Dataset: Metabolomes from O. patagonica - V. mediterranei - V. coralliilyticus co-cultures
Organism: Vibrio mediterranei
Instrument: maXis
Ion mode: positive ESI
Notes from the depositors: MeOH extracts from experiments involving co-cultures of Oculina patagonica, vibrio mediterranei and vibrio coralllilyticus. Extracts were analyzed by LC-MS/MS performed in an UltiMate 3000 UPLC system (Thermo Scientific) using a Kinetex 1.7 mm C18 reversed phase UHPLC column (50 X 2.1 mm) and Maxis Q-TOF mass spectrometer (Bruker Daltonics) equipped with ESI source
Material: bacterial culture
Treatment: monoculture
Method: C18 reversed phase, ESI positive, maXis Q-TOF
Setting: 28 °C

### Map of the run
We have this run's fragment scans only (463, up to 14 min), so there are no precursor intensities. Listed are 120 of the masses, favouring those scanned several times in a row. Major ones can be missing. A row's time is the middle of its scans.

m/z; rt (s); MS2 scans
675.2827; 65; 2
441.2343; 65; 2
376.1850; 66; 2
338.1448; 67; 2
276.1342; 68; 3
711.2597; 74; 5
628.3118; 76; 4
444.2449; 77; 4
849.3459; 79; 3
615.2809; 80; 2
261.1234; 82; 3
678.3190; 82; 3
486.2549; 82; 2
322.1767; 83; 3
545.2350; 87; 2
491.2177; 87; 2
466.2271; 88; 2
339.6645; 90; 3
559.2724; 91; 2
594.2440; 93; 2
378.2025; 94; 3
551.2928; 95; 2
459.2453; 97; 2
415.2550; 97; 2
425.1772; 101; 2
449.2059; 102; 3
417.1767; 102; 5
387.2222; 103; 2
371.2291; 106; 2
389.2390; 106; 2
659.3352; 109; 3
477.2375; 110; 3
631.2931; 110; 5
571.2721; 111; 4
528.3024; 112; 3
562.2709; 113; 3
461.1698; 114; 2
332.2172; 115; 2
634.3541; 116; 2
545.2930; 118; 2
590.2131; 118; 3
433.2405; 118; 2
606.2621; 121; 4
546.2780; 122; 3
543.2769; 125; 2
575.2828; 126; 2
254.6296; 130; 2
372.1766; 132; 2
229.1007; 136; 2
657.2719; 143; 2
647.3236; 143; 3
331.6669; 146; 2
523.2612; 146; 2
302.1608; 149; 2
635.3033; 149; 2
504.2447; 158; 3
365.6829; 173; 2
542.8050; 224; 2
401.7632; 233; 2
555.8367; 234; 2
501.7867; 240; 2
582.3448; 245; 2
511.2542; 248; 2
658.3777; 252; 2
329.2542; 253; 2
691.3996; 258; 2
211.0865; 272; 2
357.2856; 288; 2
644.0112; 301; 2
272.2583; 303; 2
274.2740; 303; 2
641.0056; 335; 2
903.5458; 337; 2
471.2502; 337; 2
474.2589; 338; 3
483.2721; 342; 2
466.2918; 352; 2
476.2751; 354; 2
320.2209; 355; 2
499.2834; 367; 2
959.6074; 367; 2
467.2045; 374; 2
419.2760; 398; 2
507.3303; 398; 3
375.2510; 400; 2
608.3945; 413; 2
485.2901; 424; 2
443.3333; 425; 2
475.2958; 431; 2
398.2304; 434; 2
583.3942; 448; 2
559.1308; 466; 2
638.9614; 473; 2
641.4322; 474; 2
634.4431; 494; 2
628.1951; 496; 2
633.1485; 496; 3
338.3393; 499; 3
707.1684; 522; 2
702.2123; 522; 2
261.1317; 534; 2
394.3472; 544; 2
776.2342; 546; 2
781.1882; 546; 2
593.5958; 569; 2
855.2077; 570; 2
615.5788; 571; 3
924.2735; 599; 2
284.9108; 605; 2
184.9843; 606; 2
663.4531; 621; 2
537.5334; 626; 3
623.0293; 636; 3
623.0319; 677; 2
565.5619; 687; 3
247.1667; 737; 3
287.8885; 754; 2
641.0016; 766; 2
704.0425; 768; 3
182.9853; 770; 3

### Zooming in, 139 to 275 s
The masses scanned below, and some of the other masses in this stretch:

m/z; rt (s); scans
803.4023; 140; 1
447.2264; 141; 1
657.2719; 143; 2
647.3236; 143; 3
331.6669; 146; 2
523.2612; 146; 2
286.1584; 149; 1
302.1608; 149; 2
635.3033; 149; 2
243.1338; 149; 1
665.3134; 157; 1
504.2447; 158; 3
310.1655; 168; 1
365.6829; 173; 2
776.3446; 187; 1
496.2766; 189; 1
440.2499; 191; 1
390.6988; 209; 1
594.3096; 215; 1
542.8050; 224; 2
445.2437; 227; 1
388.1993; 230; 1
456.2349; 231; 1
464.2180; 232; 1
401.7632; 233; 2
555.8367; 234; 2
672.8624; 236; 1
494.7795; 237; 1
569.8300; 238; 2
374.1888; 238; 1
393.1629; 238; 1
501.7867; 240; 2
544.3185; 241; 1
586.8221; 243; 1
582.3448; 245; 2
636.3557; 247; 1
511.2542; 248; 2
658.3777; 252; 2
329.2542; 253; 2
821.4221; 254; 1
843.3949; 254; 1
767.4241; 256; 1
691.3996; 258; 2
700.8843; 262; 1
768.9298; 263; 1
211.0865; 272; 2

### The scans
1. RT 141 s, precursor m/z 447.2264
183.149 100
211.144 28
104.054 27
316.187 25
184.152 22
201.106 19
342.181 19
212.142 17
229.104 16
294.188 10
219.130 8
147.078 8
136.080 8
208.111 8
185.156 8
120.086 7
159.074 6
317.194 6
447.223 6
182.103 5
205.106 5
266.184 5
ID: Ion C19H35N4O6S+, likely [M+H]+ of C19H34N4O6S; structure open.
Structure candidates for C19H34N4O6S [M+H]+, most likely first: CSCCC(N)C(=O)N1CCCC1C(=O)NC(CC(C)C)C(=O)NC(CO)C(=O)O (in silico): 6%; CCC(C)C(NC(=O)C1CCCN1C(=O)C(N)CCSC)C(=O)NC(CO)C(=O)O (in silico): 5%; other: 89%
Peaks: 447.223 C19H35N4O6S+ (precursor); 342.181 C19H24N3O3+; 317.194 C16H29O6+ (loss of C3H6N4S); 316.187 C14H26N3O5+ (loss of C5H9NOS); 294.188 C17H28NOS+ (loss of C2H7N3O5); 229.104 C15H17S+; 212.142 C15H18N+; 211.144 C11H19N2O2+; 201.106 C9H17N2OS+; 183.149 C10H19N2O+; 182.103 C6H16NO5+; 136.080 C5H14NOS+; 104.054 C4H10NS+

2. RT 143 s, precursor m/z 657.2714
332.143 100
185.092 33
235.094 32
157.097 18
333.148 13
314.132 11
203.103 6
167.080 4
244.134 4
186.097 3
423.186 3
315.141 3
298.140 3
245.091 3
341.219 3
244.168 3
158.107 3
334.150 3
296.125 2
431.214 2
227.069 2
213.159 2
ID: Ion C27H41N6O13+, likely [M+H]+ of C27H40N6O13; structure open. Likely class: Peptidomimetics.
Structure candidates for C27H40N6O13 [M+H]+, most likely first: CC(C)C(NC(=O)C(CC(=O)O)NC(=O)C1CCC(=O)N1)C(=O)N1CCCC1C(=O)NC(CO)C(=O)NC(CCC(=O)O)C(=O)O (in silico): 22%; other: 78%
Peaks: 244.134 C15H18NO2+; 185.092 C8H13N2O3+; 157.097 C7H13N2O2+

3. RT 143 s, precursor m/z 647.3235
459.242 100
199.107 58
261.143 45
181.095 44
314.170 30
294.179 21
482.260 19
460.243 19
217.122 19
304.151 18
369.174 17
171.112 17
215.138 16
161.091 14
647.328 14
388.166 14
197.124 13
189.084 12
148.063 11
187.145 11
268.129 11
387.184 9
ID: Ion C27H47N6O12+, likely [M+H]+ of C27H46N6O12; structure open. Likely class: Polypeptides.
Peaks: 647.328 C27H47N6O12+ (precursor); 388.166 C11H26N5O10+; 304.151 C12H22N3O6+; 268.129 C12H18N3O4+; 215.138 C10H19N2O3+; 197.124 C5H17N4O4+; 187.145 C9H19N2O2+; 171.112 C8H15N2O2+; 161.091 C6H13N2O3+; 148.063 C6H6N5+

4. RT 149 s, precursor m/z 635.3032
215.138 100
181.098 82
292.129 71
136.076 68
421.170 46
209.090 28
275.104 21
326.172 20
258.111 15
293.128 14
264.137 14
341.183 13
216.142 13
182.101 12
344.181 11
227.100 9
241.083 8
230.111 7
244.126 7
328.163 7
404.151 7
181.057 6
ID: Ion C29H43N6O10+, likely [M+H]+ of C29H42N6O10; structure open. Likely class: Carboxylic acids and derivatives.
Structure candidates for C29H42N6O10 [M+H]+, most likely first: CC(C)C(NC(=O)C1CCCN1C(=O)C(CCC(=O)O)NC(=O)C(CCC(N)=O)NC(=O)C(N)Cc1ccc(O)cc1)C(=O)O (in silico): 23%; other: 77%
Peaks: 344.181 C15H26N3O6+; 326.172 C15H24N3O5+; 293.128 C18H17N2O2+; 292.129 C14H18N3O4+; 264.137 C18H18NO+; 244.126 C5H18N5O6+; 215.138 C10H19N2O3+; 181.098 C9H13N2O2+; 136.076 C8H10NO+

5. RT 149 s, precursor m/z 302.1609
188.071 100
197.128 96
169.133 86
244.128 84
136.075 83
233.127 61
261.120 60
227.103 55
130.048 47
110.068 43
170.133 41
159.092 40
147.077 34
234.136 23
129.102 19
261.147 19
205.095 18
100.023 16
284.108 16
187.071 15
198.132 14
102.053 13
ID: No formula scored well. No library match.

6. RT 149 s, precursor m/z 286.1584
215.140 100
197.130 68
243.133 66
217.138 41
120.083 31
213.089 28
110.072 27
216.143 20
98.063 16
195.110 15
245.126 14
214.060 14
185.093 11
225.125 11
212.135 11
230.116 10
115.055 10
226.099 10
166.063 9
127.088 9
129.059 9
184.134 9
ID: Small ions: 127.088 C6H11N2O+, 115.055 C9H7+. No formula scored well. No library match.

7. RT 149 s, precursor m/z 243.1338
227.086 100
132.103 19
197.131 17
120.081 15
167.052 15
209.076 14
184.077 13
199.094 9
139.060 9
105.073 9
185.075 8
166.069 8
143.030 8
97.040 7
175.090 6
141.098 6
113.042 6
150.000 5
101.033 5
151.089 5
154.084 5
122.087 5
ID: Tentative composition C11H19N2O4+. Some main peaks are unassigned, so the spectrum may be mixed.

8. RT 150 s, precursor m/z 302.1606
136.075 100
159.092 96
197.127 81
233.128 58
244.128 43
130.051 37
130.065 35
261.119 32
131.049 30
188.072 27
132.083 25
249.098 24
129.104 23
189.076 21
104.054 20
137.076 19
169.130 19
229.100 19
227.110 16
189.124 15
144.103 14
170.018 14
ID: Small ions: 130.065 C9H8N+. No formula scored well. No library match.

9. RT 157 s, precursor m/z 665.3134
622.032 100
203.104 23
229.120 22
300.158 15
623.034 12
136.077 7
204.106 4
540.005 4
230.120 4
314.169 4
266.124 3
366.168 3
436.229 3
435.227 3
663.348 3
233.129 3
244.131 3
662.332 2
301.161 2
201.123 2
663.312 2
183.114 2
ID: Ion C30H45N6O11+, likely [M+H]+ of C30H44N6O11; structure open. Some main peaks are unassigned, so the spectrum may be mixed.

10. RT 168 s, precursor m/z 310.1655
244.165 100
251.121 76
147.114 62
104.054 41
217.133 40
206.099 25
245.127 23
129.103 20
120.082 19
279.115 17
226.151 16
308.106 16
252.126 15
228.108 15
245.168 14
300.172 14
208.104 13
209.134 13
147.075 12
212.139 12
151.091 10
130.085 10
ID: Small ions: 129.103 C6H13N2O+, 120.082 C8H10N+. No formula scored well. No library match.

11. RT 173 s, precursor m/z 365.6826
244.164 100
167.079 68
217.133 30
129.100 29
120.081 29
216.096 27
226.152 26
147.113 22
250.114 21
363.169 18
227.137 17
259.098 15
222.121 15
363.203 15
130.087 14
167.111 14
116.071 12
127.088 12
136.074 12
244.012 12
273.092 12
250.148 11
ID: Small ions: 120.081 C8H10N+, 116.071 C5H10NO2+. No formula scored well. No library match.

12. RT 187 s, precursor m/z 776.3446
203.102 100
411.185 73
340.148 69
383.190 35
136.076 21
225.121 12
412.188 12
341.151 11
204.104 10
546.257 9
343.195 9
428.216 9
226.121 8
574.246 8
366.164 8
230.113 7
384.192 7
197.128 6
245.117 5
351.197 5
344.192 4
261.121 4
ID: Ion C35H50N7O13+, likely [M+H]+ of C35H49N7O13; structure open. Likely class: Polypeptides.
Structure candidates for C35H49N7O13 [M+H]+, most likely first: CC(C)CC(NC(=O)C1CCC(=O)N1)C(=O)NC(CC(=O)O)C(=O)NC(C)C(=O)NC(Cc1ccc(O)cc1)C(=O)N1CCCC1C(=O)NC(CO)C(=O)O (in silico): 10%; other: 90%
Peaks: 203.102 C8H15N2O4+; 197.128 C10H17N2O2+; 136.076 C8H10NO+

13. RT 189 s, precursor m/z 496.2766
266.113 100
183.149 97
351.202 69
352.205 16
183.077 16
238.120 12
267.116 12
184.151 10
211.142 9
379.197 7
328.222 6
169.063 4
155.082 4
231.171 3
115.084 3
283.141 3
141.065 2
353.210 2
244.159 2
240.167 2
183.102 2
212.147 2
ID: Ion C23H38N5O7+, likely [M+H]+ of C23H37N5O7; structure open. Likely class: Polypeptides.
Structure candidates for C23H37N5O7 [M+H]+, most likely first: CCC(C)C(NC(=O)C1CCCN1C(=O)CNC(=O)C1CCC(=O)N1)C(=O)NC(C(=O)O)C(C)C (in silico): 15%; CC(C)CC(NC(=O)C1CCCN1C(=O)CNC(=O)C1CCC(=O)N1)C(=O)NC(C(=O)O)C(C)C (in silico): 4%; other: 81%
Peaks: 379.197 C18H27N4O5+ (loss of C5H11NO2); 351.202 C17H27N4O4+ (loss of C6H11NO3); 328.222 C16H30N3O4+ (loss of C7H8N2O3); 266.113 C12H16N3O4+; 238.120 C11H16N3O3+; 211.142 C6H19N4O4+; 183.149 C10H19N2O+; 183.077 C8H11N2O3+

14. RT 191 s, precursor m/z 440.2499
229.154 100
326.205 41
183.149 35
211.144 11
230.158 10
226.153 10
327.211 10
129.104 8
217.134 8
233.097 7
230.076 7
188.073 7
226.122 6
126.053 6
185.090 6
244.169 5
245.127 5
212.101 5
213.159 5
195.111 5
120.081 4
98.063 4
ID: Ion C20H34N5O6+, likely [M+H]+ of C20H33N5O6; structure open. Likely class: Polypeptides.
Structure candidates for C20H33N5O6 [M+H]+, most likely first: CCC(C)C(NC(=O)C1CCCN1C(=O)C1CCCN1C(=O)C(N)CC(N)=O)C(=O)O (in silico): 8%; CC(C)CC(NC(=O)C1CCCN1C(=O)C1CCCN1C(=O)C(N)CC(N)=O)C(=O)O (in silico): 6%; other: 86%
Peaks: 326.205 C11H28N5O6+ (loss of C9H6); 244.169 C16H22NO+ (loss of C4H12N4O5); 233.097 C17H13O+; 230.076 C8H12N3O5+; 229.154 C11H21N2O3+; 226.153 C11H20N3O2+; 226.122 C15H16NO+; 217.134 C13H17N2O+; 213.159 C11H21N2O2+; 212.101 C9H14N3O3+; 211.144 C11H19N2O2+; 183.149 C10H19N2O+; 120.081 C8H10N+

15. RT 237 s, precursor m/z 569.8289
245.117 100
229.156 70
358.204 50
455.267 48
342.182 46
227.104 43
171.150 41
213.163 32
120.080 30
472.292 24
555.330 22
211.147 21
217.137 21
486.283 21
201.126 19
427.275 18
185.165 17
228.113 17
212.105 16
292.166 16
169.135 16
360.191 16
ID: Small ions: 171.150 C9H19N2O+, 169.135 C9H17N2O+. No formula scored well. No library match.

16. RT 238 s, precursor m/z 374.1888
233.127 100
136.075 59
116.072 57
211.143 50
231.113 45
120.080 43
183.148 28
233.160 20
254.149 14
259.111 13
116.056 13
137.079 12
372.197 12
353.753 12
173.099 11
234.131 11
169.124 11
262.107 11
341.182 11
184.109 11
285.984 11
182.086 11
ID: Small ions: 116.072 C5H10NO2+. No formula scored well. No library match.

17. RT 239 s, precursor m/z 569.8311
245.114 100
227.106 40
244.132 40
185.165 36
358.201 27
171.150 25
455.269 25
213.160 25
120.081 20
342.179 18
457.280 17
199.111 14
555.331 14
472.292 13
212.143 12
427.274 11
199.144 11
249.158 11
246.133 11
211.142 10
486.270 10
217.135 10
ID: Small ions: 120.081 C8H10N+. No formula scored well. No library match.

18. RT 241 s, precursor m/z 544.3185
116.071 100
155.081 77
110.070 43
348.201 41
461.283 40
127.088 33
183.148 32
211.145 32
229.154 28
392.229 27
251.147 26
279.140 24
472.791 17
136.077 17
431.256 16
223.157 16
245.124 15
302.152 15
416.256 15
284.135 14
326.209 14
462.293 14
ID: Small ions: 136.077 C8H10NO+, 127.088 C6H11N2O+, 116.071 C5H10NO2+. No formula scored well. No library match.

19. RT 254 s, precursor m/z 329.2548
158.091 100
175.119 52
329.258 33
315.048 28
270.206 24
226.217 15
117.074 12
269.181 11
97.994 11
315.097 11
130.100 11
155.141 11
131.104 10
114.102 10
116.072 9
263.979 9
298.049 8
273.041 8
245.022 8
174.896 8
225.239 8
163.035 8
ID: Ion C16H33N4O3+, likely [M+H]+ of C16H32N4O3; structure open.

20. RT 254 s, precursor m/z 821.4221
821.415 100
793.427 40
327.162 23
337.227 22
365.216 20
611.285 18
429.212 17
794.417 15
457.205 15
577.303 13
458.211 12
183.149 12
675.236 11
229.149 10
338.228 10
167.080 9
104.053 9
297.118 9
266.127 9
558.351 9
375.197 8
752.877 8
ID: Precursor loses HCN to 794.417, CO to 793.427. No formula scored well. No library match.

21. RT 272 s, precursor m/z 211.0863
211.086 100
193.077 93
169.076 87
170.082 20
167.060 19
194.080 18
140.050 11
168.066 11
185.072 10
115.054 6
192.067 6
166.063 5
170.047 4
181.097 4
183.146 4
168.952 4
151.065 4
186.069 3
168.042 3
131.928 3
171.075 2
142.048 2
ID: Formula C13H10N2O, ion [M+H]+. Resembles 1-acetyl beta carboline (CC(=O)c1nccc2c1[nH]c1ccccc12) but not peak for peak; possibly an isomer. Compound class: Harmala alkaloids.
Peaks: 211.086 C13H11N2O+ (precursor); 193.077 C13H9N2+ (loss of H2O); 185.072 C11H9N2O+ (loss of C2H2); 169.076 C11H9N2+ (loss of C2H2O); 167.060 C11H7N2+ (loss of C2H4O)

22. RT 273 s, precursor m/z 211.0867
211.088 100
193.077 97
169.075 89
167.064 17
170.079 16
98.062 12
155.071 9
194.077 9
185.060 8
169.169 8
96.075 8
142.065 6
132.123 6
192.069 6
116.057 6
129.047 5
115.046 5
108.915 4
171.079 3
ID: [M+H]+ of C13H10N2O; best candidate, uncertain: 1-acetyl beta carboline, CC(=O)c1nccc2c1[nH]c1ccccc12. A better scan would help confirm this.
Structure candidates for C13H10N2O [M+H]+, most likely first: 1-acetyl beta carboline, CC(=O)c1nccc2c1[nH]c1ccccc12: 68%; 1-(3H-benzo[e]benzimidazol-2-yl)ethanone, CC(=O)c1nc2c(ccc3ccccc32)[nH]1: 4%; other: 28%
Peaks: 211.088 C13H11N2O+ (precursor); 193.077 C13H9N2+ (loss of H2O); 169.075 C11H9N2+ (loss of C2H2O); 142.065 C10H8N+ (loss of C3H3NO)

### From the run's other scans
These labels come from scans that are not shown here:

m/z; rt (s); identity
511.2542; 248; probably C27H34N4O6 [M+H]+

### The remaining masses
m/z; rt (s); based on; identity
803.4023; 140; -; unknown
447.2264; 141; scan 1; probably C19H34N4O6S [M+H]+
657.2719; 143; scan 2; probably C27H40N6O13 [M+H]+
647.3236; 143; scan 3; probably C27H46N6O12 [M+H]+
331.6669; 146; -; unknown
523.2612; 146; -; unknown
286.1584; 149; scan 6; unknown
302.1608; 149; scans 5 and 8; unknown
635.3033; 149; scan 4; probably C29H42N6O10 [M+H]+
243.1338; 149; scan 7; tentatively C11H19N2O4+ (the spectrum may be mixed)
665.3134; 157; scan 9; probably C30H44N6O11 [M+H]+ (the spectrum may be mixed)
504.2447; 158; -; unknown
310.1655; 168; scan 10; unknown
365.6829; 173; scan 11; unknown
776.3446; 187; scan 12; probably C35H49N7O13 [M+H]+
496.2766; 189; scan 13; probably C23H37N5O7 [M+H]+
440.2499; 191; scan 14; probably C20H33N5O6 [M+H]+
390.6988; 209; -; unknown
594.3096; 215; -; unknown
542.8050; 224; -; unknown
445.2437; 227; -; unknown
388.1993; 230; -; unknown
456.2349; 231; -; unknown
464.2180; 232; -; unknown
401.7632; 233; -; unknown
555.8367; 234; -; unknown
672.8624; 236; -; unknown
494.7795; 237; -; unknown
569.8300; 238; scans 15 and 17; unknown
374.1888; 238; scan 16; unknown
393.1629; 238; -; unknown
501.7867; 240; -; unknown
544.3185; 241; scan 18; unknown
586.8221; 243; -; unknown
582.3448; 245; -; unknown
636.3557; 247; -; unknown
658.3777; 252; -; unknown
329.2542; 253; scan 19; probably C16H32N4O3 [M+H]+
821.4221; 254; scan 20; unknown
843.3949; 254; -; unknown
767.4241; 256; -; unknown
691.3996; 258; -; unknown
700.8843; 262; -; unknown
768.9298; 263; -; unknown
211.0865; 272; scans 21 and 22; tentatively 1-acetyl beta carboline or an isomer, C13H10N2O [M+H]+